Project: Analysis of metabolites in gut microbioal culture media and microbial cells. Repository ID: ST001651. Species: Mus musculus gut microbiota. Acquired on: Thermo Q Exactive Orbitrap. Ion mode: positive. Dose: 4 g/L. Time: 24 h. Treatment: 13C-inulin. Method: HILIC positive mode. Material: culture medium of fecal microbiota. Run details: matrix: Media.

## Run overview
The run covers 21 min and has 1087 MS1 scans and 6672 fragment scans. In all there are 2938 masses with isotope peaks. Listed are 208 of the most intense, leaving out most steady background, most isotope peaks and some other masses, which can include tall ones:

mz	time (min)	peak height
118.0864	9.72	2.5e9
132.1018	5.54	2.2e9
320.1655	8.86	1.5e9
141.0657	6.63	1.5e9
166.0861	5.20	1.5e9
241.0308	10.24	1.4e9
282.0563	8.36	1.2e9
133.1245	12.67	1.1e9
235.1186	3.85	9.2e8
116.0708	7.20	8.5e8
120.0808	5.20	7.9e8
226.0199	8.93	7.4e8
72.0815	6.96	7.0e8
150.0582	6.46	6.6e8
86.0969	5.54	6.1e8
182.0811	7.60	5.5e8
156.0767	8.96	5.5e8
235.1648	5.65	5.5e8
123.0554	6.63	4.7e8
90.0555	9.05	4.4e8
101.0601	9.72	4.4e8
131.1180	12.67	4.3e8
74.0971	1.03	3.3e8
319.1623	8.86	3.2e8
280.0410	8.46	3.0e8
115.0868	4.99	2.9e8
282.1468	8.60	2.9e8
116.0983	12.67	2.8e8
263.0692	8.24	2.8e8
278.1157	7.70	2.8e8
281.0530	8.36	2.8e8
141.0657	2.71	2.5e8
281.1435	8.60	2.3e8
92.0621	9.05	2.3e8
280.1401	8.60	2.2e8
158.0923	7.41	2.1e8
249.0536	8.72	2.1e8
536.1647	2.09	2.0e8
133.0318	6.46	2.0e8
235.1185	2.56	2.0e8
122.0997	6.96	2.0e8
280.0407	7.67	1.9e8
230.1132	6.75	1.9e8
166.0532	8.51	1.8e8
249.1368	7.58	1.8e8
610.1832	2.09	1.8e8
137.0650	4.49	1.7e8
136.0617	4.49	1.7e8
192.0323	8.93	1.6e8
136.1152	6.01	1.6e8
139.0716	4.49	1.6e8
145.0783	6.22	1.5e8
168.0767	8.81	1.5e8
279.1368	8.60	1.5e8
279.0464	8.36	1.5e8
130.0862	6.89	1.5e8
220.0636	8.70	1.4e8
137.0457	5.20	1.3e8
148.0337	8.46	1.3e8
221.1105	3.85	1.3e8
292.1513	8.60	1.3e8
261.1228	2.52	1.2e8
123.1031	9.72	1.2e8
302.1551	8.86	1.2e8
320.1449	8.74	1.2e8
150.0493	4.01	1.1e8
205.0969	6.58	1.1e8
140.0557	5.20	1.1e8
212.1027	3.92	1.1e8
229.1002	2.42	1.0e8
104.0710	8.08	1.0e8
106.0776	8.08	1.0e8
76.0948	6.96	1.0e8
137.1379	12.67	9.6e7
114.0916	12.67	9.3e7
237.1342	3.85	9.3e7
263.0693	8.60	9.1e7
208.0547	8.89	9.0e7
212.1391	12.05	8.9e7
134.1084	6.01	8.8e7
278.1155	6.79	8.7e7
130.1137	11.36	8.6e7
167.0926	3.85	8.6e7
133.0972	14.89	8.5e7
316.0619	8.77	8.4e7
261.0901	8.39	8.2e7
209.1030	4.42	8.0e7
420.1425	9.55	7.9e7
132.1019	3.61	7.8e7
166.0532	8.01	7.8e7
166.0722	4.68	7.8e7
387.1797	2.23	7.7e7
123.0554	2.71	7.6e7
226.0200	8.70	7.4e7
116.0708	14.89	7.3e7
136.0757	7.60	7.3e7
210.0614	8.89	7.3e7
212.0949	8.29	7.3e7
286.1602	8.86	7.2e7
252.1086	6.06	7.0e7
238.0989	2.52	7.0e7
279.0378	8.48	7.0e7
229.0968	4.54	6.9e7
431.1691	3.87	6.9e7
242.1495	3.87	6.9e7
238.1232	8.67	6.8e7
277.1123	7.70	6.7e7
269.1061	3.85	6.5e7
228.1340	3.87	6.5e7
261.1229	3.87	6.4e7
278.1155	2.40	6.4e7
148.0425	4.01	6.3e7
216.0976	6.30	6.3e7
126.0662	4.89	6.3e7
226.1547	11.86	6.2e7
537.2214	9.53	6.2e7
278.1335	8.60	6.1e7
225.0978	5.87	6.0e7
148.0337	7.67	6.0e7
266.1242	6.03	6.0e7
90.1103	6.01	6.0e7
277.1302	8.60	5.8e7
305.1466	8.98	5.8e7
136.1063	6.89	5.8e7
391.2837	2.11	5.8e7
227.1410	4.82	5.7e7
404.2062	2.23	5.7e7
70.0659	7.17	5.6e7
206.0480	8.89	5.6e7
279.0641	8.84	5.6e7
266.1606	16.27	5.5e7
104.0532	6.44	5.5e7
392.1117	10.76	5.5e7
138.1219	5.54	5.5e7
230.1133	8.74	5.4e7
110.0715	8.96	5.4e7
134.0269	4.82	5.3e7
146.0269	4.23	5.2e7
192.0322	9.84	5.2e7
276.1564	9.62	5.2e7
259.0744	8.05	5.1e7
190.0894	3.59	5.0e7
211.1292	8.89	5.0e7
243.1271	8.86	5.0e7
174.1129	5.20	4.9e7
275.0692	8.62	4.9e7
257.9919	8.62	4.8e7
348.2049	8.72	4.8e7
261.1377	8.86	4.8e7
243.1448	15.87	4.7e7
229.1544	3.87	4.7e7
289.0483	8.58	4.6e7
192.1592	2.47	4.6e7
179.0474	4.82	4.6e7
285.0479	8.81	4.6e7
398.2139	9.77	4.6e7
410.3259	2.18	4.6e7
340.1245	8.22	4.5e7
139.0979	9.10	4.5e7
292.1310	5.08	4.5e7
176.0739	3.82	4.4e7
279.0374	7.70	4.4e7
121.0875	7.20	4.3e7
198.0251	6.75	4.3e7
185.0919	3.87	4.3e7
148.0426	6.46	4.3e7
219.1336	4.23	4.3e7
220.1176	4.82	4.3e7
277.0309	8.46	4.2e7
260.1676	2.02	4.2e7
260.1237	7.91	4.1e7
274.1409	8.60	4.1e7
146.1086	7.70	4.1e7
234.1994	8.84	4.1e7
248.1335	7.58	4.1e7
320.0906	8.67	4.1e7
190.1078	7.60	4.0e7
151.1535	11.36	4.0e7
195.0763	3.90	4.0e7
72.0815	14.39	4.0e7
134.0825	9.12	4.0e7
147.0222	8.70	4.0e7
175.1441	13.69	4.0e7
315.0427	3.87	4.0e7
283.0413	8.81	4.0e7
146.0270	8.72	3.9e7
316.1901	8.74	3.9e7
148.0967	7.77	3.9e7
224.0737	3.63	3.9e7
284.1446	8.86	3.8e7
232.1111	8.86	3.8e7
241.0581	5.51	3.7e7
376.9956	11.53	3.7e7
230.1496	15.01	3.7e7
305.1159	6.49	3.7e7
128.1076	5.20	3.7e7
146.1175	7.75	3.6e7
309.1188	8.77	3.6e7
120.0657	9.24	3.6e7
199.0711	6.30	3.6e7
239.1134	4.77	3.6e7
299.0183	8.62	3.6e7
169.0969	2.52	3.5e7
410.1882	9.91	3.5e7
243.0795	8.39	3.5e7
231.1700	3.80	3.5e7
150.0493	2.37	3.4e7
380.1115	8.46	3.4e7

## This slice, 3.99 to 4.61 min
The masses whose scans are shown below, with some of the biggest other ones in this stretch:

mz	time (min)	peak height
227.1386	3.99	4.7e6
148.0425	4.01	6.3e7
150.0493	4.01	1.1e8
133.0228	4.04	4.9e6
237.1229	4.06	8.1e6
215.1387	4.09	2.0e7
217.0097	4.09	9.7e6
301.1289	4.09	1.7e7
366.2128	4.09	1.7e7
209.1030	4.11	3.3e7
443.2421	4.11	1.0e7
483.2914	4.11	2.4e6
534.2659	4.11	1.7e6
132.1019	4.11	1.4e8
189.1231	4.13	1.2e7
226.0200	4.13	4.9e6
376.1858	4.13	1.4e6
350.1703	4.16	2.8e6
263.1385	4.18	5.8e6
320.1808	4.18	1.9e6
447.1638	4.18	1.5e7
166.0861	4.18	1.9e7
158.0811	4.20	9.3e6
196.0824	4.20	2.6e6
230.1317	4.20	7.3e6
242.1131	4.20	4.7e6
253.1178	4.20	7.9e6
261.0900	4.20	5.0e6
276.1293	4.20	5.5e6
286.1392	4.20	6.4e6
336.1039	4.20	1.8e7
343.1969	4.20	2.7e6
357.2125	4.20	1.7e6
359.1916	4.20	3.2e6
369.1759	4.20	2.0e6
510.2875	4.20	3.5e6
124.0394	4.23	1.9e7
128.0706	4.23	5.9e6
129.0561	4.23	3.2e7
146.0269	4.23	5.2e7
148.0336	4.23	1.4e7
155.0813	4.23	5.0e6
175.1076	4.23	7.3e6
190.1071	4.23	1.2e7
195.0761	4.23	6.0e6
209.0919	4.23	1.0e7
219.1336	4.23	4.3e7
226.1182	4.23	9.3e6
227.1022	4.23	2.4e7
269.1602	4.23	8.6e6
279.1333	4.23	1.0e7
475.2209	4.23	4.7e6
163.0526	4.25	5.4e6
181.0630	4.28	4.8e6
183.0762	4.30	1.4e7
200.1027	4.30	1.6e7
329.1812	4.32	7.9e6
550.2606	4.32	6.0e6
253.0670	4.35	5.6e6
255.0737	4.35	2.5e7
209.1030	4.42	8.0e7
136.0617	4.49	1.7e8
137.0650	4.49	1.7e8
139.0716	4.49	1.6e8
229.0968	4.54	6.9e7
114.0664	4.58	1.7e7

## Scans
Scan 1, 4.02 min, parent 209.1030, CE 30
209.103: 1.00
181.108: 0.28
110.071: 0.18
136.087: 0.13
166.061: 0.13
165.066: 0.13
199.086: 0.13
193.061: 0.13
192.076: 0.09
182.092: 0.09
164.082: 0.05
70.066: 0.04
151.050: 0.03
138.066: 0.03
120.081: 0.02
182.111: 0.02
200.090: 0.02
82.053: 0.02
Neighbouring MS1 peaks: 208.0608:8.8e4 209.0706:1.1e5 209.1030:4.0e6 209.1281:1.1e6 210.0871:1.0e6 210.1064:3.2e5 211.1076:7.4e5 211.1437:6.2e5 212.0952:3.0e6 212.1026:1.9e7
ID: Composition C9H13N4O2+; not identified further.
Assigned peaks: 209.103: C9H13N4O2+ (precursor); 192.076: C9H10N3O2+ loss of NH3; 182.092: C8H12N3O2+ loss of HCN; 181.108: C8H13N4O+ loss of CO; 166.061: C7H8N3O2+ loss of C2H5N; 165.066: C8H9N2O2+ loss of CH4N2; 164.082: C8H10N3O+ loss of CH3NO; 151.050: C7H7N2O2+ loss of C2H6N2; 138.066: C6H8N3O+ loss of C3H5NO; 136.087: C7H10N3+ loss of C2H3NO2; 120.081: C8H10N+ loss of CH3N3O2; 110.071: C5H8N3+ loss of C4H5NO2; 70.066: C4H8N+

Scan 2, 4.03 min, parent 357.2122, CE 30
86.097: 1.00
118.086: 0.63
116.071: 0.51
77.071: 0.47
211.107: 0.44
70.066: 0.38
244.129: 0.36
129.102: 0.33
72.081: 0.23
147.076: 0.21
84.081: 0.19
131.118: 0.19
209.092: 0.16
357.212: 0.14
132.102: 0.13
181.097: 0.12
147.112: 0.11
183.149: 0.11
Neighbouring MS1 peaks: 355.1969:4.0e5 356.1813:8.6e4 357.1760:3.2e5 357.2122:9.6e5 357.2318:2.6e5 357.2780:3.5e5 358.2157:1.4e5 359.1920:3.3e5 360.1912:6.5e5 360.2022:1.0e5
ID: [M+H]+ of C16H28N4O5; a weak lead is Gln-Leu-Pro, CC(C)CC(NC(=O)C(N)CCC(N)=O)C(=O)N1CCCC1C(=O)O or something close to it.
Assigned peaks: 357.212: C16H29N4O5+ (precursor); 244.129: C10H18N3O4+; 211.107: C10H15N2O3+; 209.092: C10H13N2O3+; 183.149: C10H19N2O+; 181.097: C9H13N2O2+; 147.076: C5H11N2O3+; 132.102: C6H14NO2+; 131.118: C6H15N2O+; 129.102: C6H13N2O+; 118.086: C5H12NO2+; 116.071: C5H10NO2+; 86.097: C5H12N+; 84.081: C5H10N+; 77.071: C2H9N2O+; 72.081: C4H10N+; 70.066: C4H8N+

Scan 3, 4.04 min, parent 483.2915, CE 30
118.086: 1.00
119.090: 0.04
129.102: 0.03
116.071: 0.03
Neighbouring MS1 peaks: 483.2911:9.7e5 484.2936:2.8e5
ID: Best ion formula, uncertain: C22H39N6O6+. This ion alone may not settle the call.
Assigned peaks: 118.086: C5H12NO2+

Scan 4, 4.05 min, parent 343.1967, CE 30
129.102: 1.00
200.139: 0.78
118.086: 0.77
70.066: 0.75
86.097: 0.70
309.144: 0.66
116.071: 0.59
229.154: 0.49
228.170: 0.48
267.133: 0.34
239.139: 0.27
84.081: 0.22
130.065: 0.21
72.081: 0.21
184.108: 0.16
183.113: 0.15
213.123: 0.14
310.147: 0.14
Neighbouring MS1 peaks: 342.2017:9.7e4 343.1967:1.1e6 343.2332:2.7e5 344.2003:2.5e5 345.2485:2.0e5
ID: Likely formula C15H26N4O5 ([M+H]+, ion C15H27N4O5+). A better scan would help confirm this.
Assigned peaks: 267.133: C13H19N2O4+ loss of C2H8N2O; 239.139: C12H19N2O3+; 229.154: C11H21N2O3+; 228.170: C11H22N3O2+; 213.123: C10H17N2O3+; 200.139: C9H18N3O2+; 184.108: C8H14N3O2+; 183.113: C9H15N2O2+; 130.065: C9H8N+; 129.102: C6H13N2O+; 118.086: C5H12NO2+; 116.071: C5H10NO2+; 86.097: C5H12N+; 84.081: C5H10N+; 72.081: C4H10N+; 70.066: C4H8N+

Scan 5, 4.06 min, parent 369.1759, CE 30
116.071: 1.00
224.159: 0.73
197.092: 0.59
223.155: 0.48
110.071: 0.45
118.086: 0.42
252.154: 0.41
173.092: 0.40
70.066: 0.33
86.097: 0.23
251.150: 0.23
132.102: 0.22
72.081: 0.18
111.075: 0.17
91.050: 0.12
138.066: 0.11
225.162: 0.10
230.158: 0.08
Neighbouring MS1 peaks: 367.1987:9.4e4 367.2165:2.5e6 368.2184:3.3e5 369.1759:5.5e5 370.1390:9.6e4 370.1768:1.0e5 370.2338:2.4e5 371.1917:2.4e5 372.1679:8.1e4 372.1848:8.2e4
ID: Fragments with one fitting formula: 173.092 C7H13N2O3+, 138.066 C6H8N3O+, 118.086 C5H12NO2+, 116.071 C5H10NO2+, 110.071 C5H8N3+, 86.097 C5H12N+, 72.081 C4H10N+, 70.066 C4H8N+. Commonly read as 110.071 (histidine immonium), 86.097 (leucine or isoleucine immonium), 70.066 (proline immonium), though other structures fit.

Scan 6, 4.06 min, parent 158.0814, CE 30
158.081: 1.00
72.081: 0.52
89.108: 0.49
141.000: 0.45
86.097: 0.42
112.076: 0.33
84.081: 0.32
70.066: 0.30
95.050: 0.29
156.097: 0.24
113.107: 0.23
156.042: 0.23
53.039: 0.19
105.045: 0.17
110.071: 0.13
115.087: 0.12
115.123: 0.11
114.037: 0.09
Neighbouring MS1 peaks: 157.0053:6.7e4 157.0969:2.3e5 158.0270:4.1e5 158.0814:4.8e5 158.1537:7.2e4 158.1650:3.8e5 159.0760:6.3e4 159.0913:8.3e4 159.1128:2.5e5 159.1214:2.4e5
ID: Likely formula C7H11NO3 ([M+H]+, ion C7H12NO3+). The spectrum may be mixed.

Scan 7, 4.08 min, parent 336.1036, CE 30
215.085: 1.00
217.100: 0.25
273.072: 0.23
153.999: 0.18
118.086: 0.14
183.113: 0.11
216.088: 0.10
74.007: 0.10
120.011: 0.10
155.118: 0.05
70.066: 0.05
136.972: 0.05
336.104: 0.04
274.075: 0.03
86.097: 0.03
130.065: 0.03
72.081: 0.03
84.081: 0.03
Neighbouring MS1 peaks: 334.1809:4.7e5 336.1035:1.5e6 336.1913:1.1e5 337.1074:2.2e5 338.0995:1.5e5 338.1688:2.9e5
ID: Candidate ion formulas, none certain: C12H22N3O4S2+ 0.43. Fragments with one fitting formula: 118.086 C5H12NO2+.

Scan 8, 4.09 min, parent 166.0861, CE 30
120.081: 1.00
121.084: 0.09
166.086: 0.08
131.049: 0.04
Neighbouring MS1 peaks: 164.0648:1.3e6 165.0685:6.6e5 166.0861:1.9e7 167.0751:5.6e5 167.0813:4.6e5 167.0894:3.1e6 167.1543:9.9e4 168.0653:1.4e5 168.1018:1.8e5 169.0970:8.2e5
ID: [M+H]+ of Phenylalanine (C9H11NO2); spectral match. NC(Cc1ccccc1)C(=O)O.
Assigned peaks: 166.086: C9H12NO2+ (precursor); 131.049: C9H7O+ loss of H2O + NH3; 120.081: C8H10N+ loss of CH2O2

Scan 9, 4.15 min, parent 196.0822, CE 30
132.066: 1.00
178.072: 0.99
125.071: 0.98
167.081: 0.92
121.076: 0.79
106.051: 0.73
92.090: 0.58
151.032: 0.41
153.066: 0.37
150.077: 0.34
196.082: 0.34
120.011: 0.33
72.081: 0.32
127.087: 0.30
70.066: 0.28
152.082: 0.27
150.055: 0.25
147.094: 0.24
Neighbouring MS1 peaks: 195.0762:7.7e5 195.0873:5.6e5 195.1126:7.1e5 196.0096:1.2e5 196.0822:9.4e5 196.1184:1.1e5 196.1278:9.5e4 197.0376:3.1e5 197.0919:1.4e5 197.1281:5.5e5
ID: Neutral losses: H2O to 178.072, CH2O2 to 150.077, CH2O2 + H2O to 132.066. Fragments with one fitting formula: 152.082 C7H10N3O+, 132.066 C5H10NO3+, 106.051 C3H8NO3+.

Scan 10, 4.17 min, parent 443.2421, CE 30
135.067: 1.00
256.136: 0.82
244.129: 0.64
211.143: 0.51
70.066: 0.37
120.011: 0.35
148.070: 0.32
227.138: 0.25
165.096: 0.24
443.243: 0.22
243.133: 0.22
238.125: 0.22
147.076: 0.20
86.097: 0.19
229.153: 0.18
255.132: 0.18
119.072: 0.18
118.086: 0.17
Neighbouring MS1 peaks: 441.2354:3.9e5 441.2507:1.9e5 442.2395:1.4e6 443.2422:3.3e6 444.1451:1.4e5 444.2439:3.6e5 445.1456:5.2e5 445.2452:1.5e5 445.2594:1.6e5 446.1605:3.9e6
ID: Fragments with one fitting formula: 147.076 C5H11N2O3+, 118.086 C5H12NO2+, 86.097 C5H12N+, 70.066 C4H8N+. Commonly read as 86.097 (leucine or isoleucine immonium), 70.066 (proline immonium), though other structures fit.

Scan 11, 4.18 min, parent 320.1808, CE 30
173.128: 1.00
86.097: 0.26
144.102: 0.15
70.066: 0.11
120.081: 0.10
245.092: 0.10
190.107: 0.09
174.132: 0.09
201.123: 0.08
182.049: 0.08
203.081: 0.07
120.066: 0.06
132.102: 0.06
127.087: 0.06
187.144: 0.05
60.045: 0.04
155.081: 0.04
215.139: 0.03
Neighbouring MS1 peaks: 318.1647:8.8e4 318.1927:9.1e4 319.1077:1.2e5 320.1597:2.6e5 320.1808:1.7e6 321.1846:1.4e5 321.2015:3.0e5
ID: Likely formula C13H25N3O6 ([M+H]+, ion C13H26N3O6+).
Assigned peaks: 203.081: C11H11N2O2+; 201.123: C9H17N2O3+; 190.107: C8H16NO4+; 187.144: C9H19N2O2+; 173.128: C8H17N2O2+; 144.102: C7H14NO2+; 132.102: C6H14NO2+; 127.087: C6H11N2O+; 120.081: C8H10N+; 120.066: C4H10NO3+; 86.097: C5H12N+; 70.066: C4H8N+; 60.045: C2H6NO+

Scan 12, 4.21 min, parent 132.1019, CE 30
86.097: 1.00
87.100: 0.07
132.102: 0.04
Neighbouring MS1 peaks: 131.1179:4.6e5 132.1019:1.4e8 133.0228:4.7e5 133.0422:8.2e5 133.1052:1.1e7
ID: Likely formula C6H13NO2 ([M+H]+, ion C6H14NO2+). Likely class: Carboxylic acids and derivatives.
Candidates for C6H13NO2 [M+H]+, with the chance of each: Leucine, CC(C)CC(N)C(=O)O, p=18%; Norleucine, CCCCC(N)C(=O)O, p=9%; none of these, p=73%
Assigned peaks: 132.102: C6H14NO2+ (precursor); 86.097: C5H12N+ loss of CH2O2

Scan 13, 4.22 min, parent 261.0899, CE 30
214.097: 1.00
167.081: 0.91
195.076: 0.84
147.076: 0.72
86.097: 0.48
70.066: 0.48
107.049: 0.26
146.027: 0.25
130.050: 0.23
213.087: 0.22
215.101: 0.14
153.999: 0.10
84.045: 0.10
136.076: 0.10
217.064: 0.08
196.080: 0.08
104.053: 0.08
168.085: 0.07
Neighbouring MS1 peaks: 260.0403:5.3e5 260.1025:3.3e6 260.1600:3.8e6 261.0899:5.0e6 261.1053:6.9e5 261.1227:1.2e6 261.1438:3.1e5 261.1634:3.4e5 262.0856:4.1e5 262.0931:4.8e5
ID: Best ion formula, uncertain: C10H17N2O4S+. The call may need more than this one scan.
Assigned peaks: 217.064: C8H13N2O3S+ loss of C2H4O; 213.087: C9H13N2O4+ loss of CH4S; 195.076: C9H11N2O3+; 167.081: C8H11N2O2+ loss of C2H6O2S; 147.076: C5H11N2O3+; 146.027: C5H8NO2S+; 136.076: C8H10NO+; 130.050: C5H8NO3+; 107.049: C7H7O+; 104.053: C4H10NS+; 86.097: C5H12N+; 84.045: C4H6NO+; 70.066: C4H8N+

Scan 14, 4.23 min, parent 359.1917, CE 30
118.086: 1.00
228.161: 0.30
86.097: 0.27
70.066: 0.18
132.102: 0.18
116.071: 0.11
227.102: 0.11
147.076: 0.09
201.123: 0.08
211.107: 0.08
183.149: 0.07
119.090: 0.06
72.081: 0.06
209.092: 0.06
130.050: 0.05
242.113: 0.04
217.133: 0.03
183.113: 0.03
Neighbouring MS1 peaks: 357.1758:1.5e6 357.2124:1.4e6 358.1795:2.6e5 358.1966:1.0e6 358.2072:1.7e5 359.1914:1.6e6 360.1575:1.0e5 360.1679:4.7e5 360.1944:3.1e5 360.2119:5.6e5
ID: Candidate ion formulas, none certain: C15H27N4O6+ 0.30. Fragments with one fitting formula: 147.076 C5H11N2O3+, 130.050 C5H8NO3+, 118.086 C5H12NO2+, 116.071 C5H10NO2+, 86.097 C5H12N+, 72.081 C4H10N+, 70.066 C4H8N+. Commonly read as 86.097 (leucine or isoleucine immonium), 70.066 (proline immonium), though other structures fit.

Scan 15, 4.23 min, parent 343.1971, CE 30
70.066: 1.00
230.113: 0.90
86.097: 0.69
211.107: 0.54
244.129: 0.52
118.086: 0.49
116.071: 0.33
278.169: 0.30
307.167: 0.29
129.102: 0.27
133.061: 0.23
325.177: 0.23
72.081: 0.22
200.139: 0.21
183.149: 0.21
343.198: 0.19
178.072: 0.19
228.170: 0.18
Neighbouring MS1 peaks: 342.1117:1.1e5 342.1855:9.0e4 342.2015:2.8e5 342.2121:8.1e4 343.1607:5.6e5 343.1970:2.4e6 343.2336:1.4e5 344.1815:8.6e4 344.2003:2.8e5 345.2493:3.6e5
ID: Likely formula C15H26N4O5 ([M+H]+, ion C15H27N4O5+).
Assigned peaks: 343.198: C15H27N4O5+ (precursor); 244.129: C10H18N3O4+ loss of C5H9NO; 230.113: C9H16N3O4+; 228.170: C11H22N3O2+; 211.107: C10H15N2O3+; 200.139: C9H18N3O2+; 183.149: C10H19N2O+; 178.072: C6H12NO5+; 133.061: C4H9N2O3+; 129.102: C6H13N2O+; 118.086: C5H12NO2+; 116.071: C5H10NO2+; 86.097: C5H12N+; 72.081: C4H10N+; 70.066: C4H8N+

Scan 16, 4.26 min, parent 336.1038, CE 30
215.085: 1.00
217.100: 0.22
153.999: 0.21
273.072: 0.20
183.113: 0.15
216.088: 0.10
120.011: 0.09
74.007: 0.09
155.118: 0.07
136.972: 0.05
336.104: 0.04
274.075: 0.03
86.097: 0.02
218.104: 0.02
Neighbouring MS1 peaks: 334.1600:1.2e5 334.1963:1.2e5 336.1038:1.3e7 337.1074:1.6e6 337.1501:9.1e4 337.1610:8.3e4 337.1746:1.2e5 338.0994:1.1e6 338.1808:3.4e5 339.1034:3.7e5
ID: Candidate ion formulas, none certain: C12H22N3O4S2+ 0.79. The first would be C12H21N3O4S2 as [M+H]+. Assuming C12H22N3O4S2+: assigned product ions: 273.072 C11H17N2O2S2+, 217.100 C9H17N2O2S+, 215.085 C9H15N2O2S+, 183.113 C9H15N2O2+, 155.118 C8H15N2O+, 153.999 C3H8NO2S2+, 136.972 C3H5O2S2+, 120.011 C3H6NO2S+, 74.007 C2H4NS+.

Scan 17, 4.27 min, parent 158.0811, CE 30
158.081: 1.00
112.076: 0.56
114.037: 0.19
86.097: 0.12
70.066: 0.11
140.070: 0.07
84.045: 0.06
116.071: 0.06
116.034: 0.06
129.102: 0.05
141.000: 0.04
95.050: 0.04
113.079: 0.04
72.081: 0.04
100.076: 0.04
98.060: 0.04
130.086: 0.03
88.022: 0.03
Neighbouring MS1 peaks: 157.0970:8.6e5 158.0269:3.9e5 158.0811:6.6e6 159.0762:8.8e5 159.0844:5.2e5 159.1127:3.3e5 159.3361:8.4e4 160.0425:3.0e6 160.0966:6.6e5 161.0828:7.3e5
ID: Likely formula C7H11NO3 ([M+H]+, ion C7H12NO3+).
Assigned peaks: 158.081: C7H12NO3+ (precursor); 140.070: C7H10NO2+ loss of H2O; 130.086: C6H12NO2+ loss of CO; 116.071: C5H10NO2+ loss of C2H2O; 116.034: C4H6NO3+ loss of C3H6; 112.076: C6H10NO+ loss of CH2O2; 100.076: C5H10NO+ loss of C2H2O2; 98.060: C5H8NO+ loss of C2H4O2; 95.050: C6H7O+ loss of CH5NO2; 86.097: C5H12N+ loss of C2O3; 84.045: C4H6NO+ loss of C3H6O2; 72.081: C4H10N+ loss of C3H2O3; 70.066: C4H8N+ loss of C3H4O3

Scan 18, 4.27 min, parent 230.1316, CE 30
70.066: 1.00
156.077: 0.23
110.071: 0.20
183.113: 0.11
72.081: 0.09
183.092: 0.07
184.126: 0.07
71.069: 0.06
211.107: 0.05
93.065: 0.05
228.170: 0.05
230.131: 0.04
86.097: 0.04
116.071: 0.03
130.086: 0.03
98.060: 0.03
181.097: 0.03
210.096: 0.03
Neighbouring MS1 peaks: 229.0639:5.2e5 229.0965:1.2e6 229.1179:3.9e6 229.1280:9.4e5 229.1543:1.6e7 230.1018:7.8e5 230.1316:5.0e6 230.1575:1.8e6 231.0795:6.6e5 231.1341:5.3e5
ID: Candidate ion formulas, none certain: C10H20N3OS+ 0.12. Fragments with one fitting formula: 110.071 C5H8N3+, 72.081 C4H10N+, 70.066 C4H8N+. Commonly read as 110.071 (histidine immonium), 70.066 (proline immonium), though other structures fit.

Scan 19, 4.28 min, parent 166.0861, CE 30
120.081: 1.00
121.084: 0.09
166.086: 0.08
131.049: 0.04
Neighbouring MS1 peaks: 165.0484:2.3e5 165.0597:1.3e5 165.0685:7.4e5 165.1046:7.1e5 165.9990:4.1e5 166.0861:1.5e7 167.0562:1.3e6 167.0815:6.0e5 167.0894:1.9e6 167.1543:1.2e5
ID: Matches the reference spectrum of Phenylalanine. Formula C9H11NO2, ion [M+H]+, structure NC(Cc1ccccc1)C(=O)O.
Assigned peaks: 166.086: C9H12NO2+ (precursor); 131.049: C9H7O+ loss of H2O + NH3; 120.081: C8H10N+ loss of CH2O2

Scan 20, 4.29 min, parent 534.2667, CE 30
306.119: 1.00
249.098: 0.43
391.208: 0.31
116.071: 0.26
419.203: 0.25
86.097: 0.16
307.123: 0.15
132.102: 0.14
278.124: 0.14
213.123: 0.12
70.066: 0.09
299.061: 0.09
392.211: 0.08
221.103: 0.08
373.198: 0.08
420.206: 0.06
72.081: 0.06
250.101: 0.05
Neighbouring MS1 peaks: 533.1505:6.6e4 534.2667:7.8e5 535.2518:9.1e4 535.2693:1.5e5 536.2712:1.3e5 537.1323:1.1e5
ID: Likely formula C24H35N7O7 ([M+H]+, ion C24H36N7O7+). Likely class: Polypeptides.
Assigned peaks: 419.203: C19H27N6O5+; 391.208: C18H27N6O4+; 306.119: C13H16N5O4+; 213.123: C10H17N2O3+; 132.102: C6H14NO2+; 116.071: C5H10NO2+; 86.097: C5H12N+; 72.081: C4H10N+; 70.066: C4H8N+

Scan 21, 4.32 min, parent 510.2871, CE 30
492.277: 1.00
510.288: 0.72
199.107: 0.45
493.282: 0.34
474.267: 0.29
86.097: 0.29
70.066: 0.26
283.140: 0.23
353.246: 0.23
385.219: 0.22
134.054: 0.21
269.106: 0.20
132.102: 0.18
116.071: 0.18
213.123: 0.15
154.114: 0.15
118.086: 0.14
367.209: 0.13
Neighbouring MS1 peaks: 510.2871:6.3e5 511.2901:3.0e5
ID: Neutral losses: H2O to 492.277, 2 H2O to 474.267. Fragments with one fitting formula: 118.086 C5H12NO2+, 116.071 C5H10NO2+, 86.097 C5H12N+, 70.066 C4H8N+. Commonly read as 86.097 (leucine or isoleucine immonium), 70.066 (proline immonium), though other structures fit.

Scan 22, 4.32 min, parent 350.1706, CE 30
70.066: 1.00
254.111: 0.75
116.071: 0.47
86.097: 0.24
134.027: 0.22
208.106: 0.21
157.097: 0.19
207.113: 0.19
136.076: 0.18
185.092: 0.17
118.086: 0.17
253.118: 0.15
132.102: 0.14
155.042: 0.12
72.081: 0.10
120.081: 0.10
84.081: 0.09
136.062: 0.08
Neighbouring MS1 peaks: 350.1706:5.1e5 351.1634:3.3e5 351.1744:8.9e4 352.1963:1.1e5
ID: Best ion formula, uncertain: C17H24N3O5+.
Candidates for C17H23N3O5 [M+H]+, with the chance of each: Pro-Ser-Phe, O=C(O)C(Cc1ccccc1)NC(=O)C(CO)NC(=O)C1CCCN1, p=15%; Pro-Tyr-Ala, CC(NC(=O)C(Cc1ccc(O)cc1)NC(=O)C1CCCN1)C(=O)O, p=10%; Ser-Phe-Pro, NC(CO)C(=O)NC(Cc1ccccc1)C(=O)N1CCCC1C(=O)O, p=7%; Ala-Tyr-Pro, CC(N)C(=O)NC(Cc1ccc(O)cc1)C(=O)N1CCCC1C(=O)O, p=7%; none of these, p=61%
Assigned peaks: 253.118: C12H17N2O4+ loss of C5H7NO; 207.113: C11H15N2O2+; 185.092: C8H13N2O3+; 157.097: C7H13N2O2+; 136.076: C8H10NO+; 132.102: C6H14NO2+; 120.081: C8H10N+; 118.086: C5H12NO2+; 116.071: C5H10NO2+; 86.097: C5H12N+; 84.081: C5H10N+; 72.081: C4H10N+; 70.066: C4H8N+

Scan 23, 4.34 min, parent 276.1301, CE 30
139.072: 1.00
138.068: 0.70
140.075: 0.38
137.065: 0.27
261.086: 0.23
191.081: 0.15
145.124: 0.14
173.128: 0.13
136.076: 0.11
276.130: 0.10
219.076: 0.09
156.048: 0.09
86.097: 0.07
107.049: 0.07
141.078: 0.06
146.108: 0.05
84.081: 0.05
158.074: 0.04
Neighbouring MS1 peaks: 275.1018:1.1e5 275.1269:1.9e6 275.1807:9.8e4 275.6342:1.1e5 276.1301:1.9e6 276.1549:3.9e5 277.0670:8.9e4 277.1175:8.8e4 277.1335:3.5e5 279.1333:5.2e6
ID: Fragments with one fitting formula: 107.049 C7H7O+.

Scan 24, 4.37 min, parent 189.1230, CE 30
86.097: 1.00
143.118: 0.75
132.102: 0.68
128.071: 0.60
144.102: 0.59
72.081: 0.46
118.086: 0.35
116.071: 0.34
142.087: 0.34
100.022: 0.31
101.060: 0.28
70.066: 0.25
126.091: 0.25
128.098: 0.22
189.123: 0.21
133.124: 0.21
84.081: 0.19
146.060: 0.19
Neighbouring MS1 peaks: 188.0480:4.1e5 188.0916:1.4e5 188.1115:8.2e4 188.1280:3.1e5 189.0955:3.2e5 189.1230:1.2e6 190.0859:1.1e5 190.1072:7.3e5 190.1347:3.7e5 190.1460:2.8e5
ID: Likely formula C8H16N2O3 ([M+H]+, ion C8H17N2O3+).
Assigned peaks: 189.123: C8H17N2O3+ (precursor); 144.102: C7H14NO2+ loss of CH3NO; 143.118: C7H15N2O+ loss of CH2O2; 142.087: C7H12NO2+ loss of CH5NO; 132.102: C6H14NO2+ loss of C2H3NO; 128.071: C6H10NO2+ loss of C2H7NO; 126.091: C7H12NO+ loss of CH5NO2; 118.086: C5H12NO2+ loss of C3H5NO; 116.071: C5H10NO2+ loss of C3H7NO; 101.060: C5H9O2+ loss of C3H8N2O; 86.097: C5H12N+; 84.081: C5H10N+; 72.081: C4H10N+; 70.066: C4H8N+

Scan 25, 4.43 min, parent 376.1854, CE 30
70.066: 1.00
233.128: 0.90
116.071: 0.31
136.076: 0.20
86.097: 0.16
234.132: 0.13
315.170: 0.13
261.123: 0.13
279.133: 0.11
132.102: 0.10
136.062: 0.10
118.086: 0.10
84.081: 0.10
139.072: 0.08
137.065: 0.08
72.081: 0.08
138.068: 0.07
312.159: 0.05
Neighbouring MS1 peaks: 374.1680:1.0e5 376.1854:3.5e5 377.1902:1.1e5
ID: [M+H]+ of C19H25N3O5; a weak lead is Pro-Tyr-Pro, O=C(NC(Cc1ccc(O)cc1)C(=O)N1CCCC1C(=O)O)C1CCCN1 or something close to it.
Candidates for C19H25N3O5 [M+H]+, with the chance of each: Pro-Tyr-Pro, O=C(NC(Cc1ccc(O)cc1)C(=O)N1CCCC1C(=O)O)C1CCCN1, p=41%; none of these, p=59%
Assigned peaks: 315.170: C18H23N2O3+ loss of CH3NO2; 279.133: C14H19N2O4+ loss of C5H7NO; 261.123: C14H17N2O3+; 233.128: C13H17N2O2+; 139.072: C3H11N2O4+; 136.076: C8H10NO+; 136.062: C4H10NO4+; 132.102: C6H14NO2+; 118.086: C5H12NO2+; 116.071: C5H10NO2+; 86.097: C5H12N+; 84.081: C5H10N+; 72.081: C4H10N+; 70.066: C4H8N+

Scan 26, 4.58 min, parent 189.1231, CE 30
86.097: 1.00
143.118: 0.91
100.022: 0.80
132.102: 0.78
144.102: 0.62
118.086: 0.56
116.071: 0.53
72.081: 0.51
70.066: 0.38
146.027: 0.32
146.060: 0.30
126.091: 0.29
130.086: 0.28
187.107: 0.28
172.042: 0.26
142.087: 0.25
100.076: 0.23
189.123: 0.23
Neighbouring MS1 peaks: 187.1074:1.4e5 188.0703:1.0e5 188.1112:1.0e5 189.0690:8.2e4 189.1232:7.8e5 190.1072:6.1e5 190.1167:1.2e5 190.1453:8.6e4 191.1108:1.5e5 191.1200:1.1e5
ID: Likely formula C8H16N2O3 ([M+H]+, ion C8H17N2O3+).
Assigned peaks: 189.123: C8H17N2O3+ (precursor); 144.102: C7H14NO2+ loss of CH3NO; 143.118: C7H15N2O+ loss of CH2O2; 142.087: C7H12NO2+ loss of CH5NO; 132.102: C6H14NO2+ loss of C2H3NO; 130.086: C6H12NO2+ loss of C2H5NO; 126.091: C7H12NO+ loss of CH5NO2; 118.086: C5H12NO2+ loss of C3H5NO; 116.071: C5H10NO2+ loss of C3H7NO; 100.076: C5H10NO+ loss of C3H7NO2; 86.097: C5H12N+; 72.081: C4H10N+; 70.066: C4H8N+

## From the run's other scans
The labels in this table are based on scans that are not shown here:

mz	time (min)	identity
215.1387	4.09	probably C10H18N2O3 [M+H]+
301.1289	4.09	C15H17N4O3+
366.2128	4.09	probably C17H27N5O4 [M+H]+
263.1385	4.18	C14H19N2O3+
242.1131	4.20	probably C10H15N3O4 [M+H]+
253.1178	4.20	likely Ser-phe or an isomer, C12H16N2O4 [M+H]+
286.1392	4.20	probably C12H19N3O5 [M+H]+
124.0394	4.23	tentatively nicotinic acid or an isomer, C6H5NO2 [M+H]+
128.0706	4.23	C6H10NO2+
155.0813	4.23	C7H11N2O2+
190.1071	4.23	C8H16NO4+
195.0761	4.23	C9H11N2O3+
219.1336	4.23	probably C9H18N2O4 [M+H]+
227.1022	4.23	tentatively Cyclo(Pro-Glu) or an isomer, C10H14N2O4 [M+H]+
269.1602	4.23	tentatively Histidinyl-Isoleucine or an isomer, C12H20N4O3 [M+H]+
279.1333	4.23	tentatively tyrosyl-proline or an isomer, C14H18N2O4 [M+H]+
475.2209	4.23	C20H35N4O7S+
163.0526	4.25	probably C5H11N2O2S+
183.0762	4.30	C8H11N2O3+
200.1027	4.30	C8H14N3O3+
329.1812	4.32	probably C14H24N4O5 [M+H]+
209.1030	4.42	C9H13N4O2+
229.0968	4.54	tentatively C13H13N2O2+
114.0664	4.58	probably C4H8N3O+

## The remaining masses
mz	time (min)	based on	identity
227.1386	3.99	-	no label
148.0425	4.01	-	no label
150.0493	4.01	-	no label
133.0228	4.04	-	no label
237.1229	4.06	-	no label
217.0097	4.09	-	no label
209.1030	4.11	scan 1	C9H13N4O2+
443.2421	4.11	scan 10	no label
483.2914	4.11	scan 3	tentatively C22H39N6O6+
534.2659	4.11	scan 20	probably C24H35N7O7 [M+H]+
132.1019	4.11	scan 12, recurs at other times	probably C6H13NO2 [M+H]+ (perhaps background, or a peak's tail)
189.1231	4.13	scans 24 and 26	probably C8H16N2O3 [M+H]+
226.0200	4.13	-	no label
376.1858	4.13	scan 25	tentatively Pro-Tyr-Pro or an isomer, C19H25N3O5 [M+H]+
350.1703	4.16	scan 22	tentatively C17H24N3O5+
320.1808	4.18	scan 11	probably C13H25N3O6 [M+H]+
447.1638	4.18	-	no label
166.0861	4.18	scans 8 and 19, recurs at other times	putatively Phenylalanine, C9H11NO2 [M+H]+ (perhaps background, or a peak's tail)
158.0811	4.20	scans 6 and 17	probably C7H11NO3 [M+H]+ (the spectrum may be mixed)
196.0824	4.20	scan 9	no label
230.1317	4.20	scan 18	no label
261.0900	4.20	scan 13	tentatively C10H17N2O4S+
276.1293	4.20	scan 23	no label
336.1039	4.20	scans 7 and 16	no label
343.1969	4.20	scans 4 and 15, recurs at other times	probably C15H26N4O5 [M+H]+ (perhaps background, or a peak's tail)
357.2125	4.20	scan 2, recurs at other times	tentatively Gln-Leu-Pro or an isomer, C16H28N4O5 [M+H]+ (perhaps background, or a peak's tail)
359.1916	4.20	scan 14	no label
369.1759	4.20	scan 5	no label
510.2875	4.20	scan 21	no label
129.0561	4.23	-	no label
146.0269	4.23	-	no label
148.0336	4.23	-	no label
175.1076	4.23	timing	probably [M+NH4]+ of the molecule that gives 158.0811 (C7H11NO3)
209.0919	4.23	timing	probably [M+H-H2O]+ of the molecule that gives 227.1022 (tentatively Cyclo(Pro-Glu) or an isomer)
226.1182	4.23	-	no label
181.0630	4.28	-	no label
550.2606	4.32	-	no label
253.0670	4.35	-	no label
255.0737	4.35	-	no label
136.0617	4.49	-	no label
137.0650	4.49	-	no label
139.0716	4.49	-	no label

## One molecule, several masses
- At 4.20 min, 2 masses probably come from one molecule, C7H11NO3: 158.0811 [M+H]+ and 175.1076 [M+NH4]+.
- At 4.23 min, 2 masses probably come from one molecule, tentatively Cyclo(Pro-Glu) or an isomer (C10H14N2O4): 227.1022 [M+H]+ and 209.0919 [M+H-H2O]+.